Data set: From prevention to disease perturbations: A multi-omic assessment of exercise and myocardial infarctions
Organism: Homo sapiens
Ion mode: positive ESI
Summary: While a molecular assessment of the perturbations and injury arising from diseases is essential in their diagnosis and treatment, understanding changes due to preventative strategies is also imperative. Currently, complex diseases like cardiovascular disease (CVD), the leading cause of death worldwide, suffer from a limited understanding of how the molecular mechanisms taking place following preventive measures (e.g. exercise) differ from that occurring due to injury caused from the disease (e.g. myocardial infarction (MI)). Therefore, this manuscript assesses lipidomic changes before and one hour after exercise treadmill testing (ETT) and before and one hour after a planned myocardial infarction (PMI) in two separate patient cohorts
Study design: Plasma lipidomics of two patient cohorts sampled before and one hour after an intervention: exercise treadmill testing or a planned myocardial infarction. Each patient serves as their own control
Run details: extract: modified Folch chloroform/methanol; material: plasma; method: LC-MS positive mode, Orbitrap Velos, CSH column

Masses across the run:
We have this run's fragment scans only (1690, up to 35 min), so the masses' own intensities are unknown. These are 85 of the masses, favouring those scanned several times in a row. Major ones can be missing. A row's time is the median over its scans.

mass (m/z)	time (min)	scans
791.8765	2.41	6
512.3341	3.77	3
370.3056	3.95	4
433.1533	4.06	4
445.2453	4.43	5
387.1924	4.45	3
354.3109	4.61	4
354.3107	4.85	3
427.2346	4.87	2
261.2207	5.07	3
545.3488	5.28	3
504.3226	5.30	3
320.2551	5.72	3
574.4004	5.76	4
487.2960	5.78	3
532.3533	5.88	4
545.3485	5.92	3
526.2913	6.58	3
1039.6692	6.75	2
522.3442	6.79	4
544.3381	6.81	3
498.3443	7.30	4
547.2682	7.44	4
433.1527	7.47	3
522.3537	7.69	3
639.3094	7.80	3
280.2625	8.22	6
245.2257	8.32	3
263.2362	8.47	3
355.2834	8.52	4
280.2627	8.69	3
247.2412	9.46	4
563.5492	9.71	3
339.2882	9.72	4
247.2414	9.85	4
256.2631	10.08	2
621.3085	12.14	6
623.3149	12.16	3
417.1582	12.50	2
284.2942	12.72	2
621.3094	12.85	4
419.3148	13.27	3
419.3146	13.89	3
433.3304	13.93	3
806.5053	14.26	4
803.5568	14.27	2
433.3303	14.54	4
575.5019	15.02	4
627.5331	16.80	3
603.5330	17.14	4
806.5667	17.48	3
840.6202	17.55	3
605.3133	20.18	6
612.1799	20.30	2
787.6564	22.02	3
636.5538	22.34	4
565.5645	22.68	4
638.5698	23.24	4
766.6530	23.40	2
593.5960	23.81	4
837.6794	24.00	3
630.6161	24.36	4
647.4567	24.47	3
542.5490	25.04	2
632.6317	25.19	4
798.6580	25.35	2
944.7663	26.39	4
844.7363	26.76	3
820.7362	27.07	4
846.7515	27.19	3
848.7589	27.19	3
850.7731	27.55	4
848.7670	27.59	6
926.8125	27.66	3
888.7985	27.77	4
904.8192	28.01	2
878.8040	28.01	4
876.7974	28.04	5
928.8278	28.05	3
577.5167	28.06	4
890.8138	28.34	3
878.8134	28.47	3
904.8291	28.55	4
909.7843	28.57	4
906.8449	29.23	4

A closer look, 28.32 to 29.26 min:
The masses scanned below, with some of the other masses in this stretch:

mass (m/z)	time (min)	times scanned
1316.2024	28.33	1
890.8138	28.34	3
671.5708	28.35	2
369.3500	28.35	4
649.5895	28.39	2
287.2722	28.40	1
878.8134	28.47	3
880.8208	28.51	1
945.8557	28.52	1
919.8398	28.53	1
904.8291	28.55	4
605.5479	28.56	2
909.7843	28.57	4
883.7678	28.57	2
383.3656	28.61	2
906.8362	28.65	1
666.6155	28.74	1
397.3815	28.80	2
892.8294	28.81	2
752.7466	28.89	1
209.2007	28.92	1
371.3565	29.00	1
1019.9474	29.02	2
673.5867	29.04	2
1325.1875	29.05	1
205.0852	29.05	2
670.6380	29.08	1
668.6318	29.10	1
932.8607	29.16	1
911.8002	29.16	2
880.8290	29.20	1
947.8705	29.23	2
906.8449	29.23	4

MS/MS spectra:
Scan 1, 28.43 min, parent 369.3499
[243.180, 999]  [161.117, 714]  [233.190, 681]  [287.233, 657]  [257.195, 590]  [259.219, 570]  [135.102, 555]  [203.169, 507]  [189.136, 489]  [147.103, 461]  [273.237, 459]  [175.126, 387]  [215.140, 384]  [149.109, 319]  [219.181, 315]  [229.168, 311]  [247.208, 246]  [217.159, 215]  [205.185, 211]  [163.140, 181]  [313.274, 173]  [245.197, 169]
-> The ion is C27H45+. A better scan would help confirm this. Some main peaks are unassigned, so the spectrum may be mixed.

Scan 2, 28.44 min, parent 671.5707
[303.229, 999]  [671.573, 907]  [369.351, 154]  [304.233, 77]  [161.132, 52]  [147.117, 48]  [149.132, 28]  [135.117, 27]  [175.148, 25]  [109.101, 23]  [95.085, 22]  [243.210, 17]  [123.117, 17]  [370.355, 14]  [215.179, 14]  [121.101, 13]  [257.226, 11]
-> Tentatively the lipid CE 18:2 (C45H76O2, [M+Na]+).
Fragment ions: 671.573 C45H76NaO2+ (precursor) | 369.351 C27H45+ | 303.229 C18H32NaO2+ | 161.132 C12H17+ | 147.117 C11H15+

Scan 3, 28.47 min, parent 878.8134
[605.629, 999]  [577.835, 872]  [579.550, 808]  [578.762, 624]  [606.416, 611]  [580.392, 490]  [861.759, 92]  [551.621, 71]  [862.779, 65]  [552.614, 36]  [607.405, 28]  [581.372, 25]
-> Ion formula probably C55H108NO6+.

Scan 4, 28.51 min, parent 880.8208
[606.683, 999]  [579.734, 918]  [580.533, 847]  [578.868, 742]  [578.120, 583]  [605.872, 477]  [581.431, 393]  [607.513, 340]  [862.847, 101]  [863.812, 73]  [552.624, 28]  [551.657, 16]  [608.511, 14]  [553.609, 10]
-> Ion formula probably C55H108NO6+. What was isolated is the M+2 isotope of that ion.

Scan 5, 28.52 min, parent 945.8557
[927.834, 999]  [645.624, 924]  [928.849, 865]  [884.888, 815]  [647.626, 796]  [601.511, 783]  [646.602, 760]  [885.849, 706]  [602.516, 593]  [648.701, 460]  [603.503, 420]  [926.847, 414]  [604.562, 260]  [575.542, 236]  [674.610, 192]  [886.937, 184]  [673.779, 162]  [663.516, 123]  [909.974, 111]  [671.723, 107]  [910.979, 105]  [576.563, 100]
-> Ion formula probably C59H113N2O6+. Another ion of the same compound would help confirm this.

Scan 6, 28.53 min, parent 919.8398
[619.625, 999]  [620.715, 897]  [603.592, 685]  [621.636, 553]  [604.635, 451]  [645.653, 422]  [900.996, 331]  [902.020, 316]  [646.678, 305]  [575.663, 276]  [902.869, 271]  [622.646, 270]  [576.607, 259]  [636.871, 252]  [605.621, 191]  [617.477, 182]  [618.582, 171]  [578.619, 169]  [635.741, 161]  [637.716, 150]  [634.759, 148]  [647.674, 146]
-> Ion formula probably C57H111N2O6+. A better scan would help confirm this.

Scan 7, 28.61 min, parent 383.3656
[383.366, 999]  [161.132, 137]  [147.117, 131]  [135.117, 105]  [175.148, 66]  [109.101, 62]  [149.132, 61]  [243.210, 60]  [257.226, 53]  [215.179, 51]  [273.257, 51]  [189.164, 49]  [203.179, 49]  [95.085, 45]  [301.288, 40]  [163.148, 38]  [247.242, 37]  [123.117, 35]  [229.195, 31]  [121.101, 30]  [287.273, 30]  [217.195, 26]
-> The ion is C28H47+. Class: Steroids and steroid derivatives.
Fragment ions: 383.366 C28H47+ (precursor) | 301.288 C22H37+ loss of C6H10 | 287.273 C21H35+ loss of C7H12 | 273.257 C20H33+ | 257.226 C19H29+ | 247.242 C18H31+ | 243.210 C18H27+ | 229.195 C17H25+ | 217.195 C16H25+ | 215.179 C16H23+ | 203.179 C15H23+ | 189.164 C14H21+ | 175.148 C13H19+ | 163.148 C12H19+ | 161.132 C12H17+ | 149.132 C11H17+ | 147.117 C11H15+ | 135.117 C10H15+ | 123.117 C9H15+ | 121.101 C9H13+ | 109.101 C8H13+ | 95.085 C7H11+

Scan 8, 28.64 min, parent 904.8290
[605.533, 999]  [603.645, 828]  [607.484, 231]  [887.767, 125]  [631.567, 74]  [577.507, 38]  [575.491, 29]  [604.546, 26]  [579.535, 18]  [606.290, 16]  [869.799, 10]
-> Ion formula probably C57H110NO6+.

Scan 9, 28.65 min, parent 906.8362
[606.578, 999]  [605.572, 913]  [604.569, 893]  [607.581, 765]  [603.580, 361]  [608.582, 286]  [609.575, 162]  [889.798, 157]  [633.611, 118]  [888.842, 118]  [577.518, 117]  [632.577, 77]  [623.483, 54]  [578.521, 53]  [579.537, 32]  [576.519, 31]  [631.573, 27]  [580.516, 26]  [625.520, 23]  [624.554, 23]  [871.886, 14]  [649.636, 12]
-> The ion is C57H110NO6+. What was isolated is the M+2 isotope of that ion.

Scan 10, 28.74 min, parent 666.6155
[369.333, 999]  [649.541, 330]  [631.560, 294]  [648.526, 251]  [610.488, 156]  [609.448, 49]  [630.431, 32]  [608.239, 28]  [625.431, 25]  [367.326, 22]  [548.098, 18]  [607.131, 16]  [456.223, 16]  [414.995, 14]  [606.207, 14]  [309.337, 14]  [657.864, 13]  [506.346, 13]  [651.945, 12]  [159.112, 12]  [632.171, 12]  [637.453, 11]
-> Ion formula probably C45H80NO2+. A better scan would help confirm this. Some main peaks are unassigned, so the spectrum may be mixed.

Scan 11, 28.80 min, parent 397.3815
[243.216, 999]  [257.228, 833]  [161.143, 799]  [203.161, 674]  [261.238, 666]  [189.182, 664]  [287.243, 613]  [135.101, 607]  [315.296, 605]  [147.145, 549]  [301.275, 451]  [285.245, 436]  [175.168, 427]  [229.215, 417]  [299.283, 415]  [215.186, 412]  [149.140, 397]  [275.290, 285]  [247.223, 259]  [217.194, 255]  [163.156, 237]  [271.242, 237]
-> Ion formula probably C29H49+. A better scan would help confirm this. Some main peaks are unassigned, so the spectrum may be mixed.

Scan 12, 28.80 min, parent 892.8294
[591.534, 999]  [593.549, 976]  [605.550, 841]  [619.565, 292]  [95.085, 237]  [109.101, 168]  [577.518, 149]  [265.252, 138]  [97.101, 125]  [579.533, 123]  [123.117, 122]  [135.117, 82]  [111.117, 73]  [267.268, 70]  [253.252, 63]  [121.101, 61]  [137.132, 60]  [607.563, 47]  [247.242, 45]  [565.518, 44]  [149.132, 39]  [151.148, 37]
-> [M+NH4]+ of TG 53:1, C56H106O6 (rule-based lipid annotation).
Fragment ions: 619.565 C40H75O4+ | 607.563 C39H75O4+ | 605.550 C39H73O4+ | 593.549 C38H73O4+ | 591.534 C38H71O4+ | 579.533 C37H71O4+ | 577.518 C37H69O4+ | 565.518 C36H69O4+ | 267.268 C18H35O+ | 265.252 C18H33O+ | 253.252 C17H33O+ | 247.242 C18H31+ | 137.132 C10H17+ | 135.117 C10H15+ | 123.117 C9H15+ | 121.101 C9H13+ | 111.117 C8H15+ | 109.101 C8H13+ | 97.101 C7H13+ | 95.085 C7H11+

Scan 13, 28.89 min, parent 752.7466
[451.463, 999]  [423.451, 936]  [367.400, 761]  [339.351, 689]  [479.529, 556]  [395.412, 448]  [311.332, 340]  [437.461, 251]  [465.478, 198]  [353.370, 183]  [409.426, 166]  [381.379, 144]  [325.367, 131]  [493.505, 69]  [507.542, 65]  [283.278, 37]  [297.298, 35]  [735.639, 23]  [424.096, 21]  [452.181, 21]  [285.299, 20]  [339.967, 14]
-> Ion formula probably C48H98NO4+. A better scan would help confirm this.

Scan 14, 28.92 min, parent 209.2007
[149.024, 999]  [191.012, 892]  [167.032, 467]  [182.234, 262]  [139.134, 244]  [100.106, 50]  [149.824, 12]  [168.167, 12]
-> The ion is C13H25N2+. A better scan would help confirm this. Some main peaks are unassigned, so the spectrum may be mixed.

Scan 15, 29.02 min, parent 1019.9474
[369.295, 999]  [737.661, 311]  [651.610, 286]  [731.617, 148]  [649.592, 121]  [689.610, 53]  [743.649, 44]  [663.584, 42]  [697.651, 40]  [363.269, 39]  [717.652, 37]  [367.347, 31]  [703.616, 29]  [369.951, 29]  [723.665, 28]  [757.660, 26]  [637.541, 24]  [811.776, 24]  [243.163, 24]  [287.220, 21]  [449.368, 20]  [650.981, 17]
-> Ion formula probably C72H123O2+. A better scan would help confirm this. Some main peaks are unassigned, so the spectrum may be mixed.

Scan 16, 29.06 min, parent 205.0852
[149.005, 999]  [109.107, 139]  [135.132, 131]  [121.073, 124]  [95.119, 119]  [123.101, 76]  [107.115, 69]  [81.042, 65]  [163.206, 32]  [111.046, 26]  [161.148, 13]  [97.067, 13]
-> The ion is C12H13O3+. A better scan would help confirm this. Some main peaks are unassigned, so the spectrum may be mixed.

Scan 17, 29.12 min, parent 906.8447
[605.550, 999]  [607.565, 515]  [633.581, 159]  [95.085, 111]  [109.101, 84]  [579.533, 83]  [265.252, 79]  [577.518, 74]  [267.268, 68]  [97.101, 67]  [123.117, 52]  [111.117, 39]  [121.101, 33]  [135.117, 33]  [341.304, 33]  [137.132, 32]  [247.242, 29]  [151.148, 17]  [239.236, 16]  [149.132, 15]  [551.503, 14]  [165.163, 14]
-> Lipid: TG 54:1 (C57H108O6, [M+NH4]+). Only the total of carbons and double bonds is known.
Fragment ions: 633.581 C41H77O4+ | 607.565 C39H75O4+ | 605.550 C39H73O4+ | 579.533 C37H71O4+ | 577.518 C37H69O4+ | 267.268 C18H35O+ | 265.252 C18H33O+ | 123.117 C9H15+ | 109.101 C8H13+ | 97.101 C7H13+ | 95.085 C7H11+

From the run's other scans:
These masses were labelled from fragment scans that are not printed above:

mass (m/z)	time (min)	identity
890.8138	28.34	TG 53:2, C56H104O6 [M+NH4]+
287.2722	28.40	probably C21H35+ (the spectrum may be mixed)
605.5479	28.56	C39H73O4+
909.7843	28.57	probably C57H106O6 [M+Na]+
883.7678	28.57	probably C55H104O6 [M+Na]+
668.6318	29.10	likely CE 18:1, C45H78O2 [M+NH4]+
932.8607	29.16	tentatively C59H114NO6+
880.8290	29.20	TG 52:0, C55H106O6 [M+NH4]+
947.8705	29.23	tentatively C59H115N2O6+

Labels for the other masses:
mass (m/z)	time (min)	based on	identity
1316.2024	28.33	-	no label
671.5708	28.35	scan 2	tentatively CE 18:2, C45H76O2 [M+Na]+
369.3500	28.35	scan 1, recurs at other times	probably C27H45+ (the spectrum may be mixed) (perhaps background, or a peak's tail)
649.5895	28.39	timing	probably [M+H]+ of the molecule that gives 671.5708 (tentatively CE 18:2)
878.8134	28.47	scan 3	tentatively C55H108NO6+
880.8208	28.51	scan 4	perhaps an isotope peak of C55H108NO6+
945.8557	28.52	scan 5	tentatively C59H113N2O6+
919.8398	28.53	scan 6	tentatively C57H111N2O6+
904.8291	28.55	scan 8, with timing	probably [M+NH4]+ of the molecule that gives 909.7843 (C57H106O6)
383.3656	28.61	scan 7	C28H47+
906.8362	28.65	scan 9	perhaps an isotope peak of C57H110NO6+
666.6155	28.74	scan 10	tentatively C45H80NO2+ (the spectrum may be mixed)
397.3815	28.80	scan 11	tentatively C29H49+ (the spectrum may be mixed)
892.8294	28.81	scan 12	TG 53:1, C56H106O6 [M+NH4]+
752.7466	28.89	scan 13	tentatively C48H98NO4+
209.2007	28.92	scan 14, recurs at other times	probably C13H25N2+ (the spectrum may be mixed) (perhaps background, or a peak's tail)
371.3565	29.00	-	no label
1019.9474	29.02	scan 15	tentatively C72H123O2+ (the spectrum may be mixed)
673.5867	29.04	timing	probably [M+Na]+ of the molecule that gives 668.6318 (likely CE 18:1)
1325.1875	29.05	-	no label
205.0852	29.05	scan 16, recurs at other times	probably C12H13O3+ (the spectrum may be mixed) (perhaps background, or a peak's tail)
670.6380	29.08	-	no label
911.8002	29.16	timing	probably [M+Na]+ of the molecule that gives 906.8449 (TG 54:1)
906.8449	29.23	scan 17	TG 54:1, C57H108O6 [M+NH4]+

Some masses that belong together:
- At 28.35 min, 2 masses probably come from one molecule, tentatively CE 18:2 (C45H76O2): 671.5708 [M+Na]+ and 649.5895 [M+H]+.
- At 28.57 min, 2 masses probably come from one molecule, C57H106O6: 909.7843 [M+Na]+ and 904.8291 [M+NH4]+.
- At 29.10 min, 2 masses probably come from one molecule, likely CE 18:1 (C45H78O2): 668.6318 [M+NH4]+ and 673.5867 [M+Na]+.
- At 29.23 min, 2 masses probably come from one molecule, TG 54:1 (C57H108O6): 906.8449 [M+NH4]+ and 911.8002 [M+Na]+.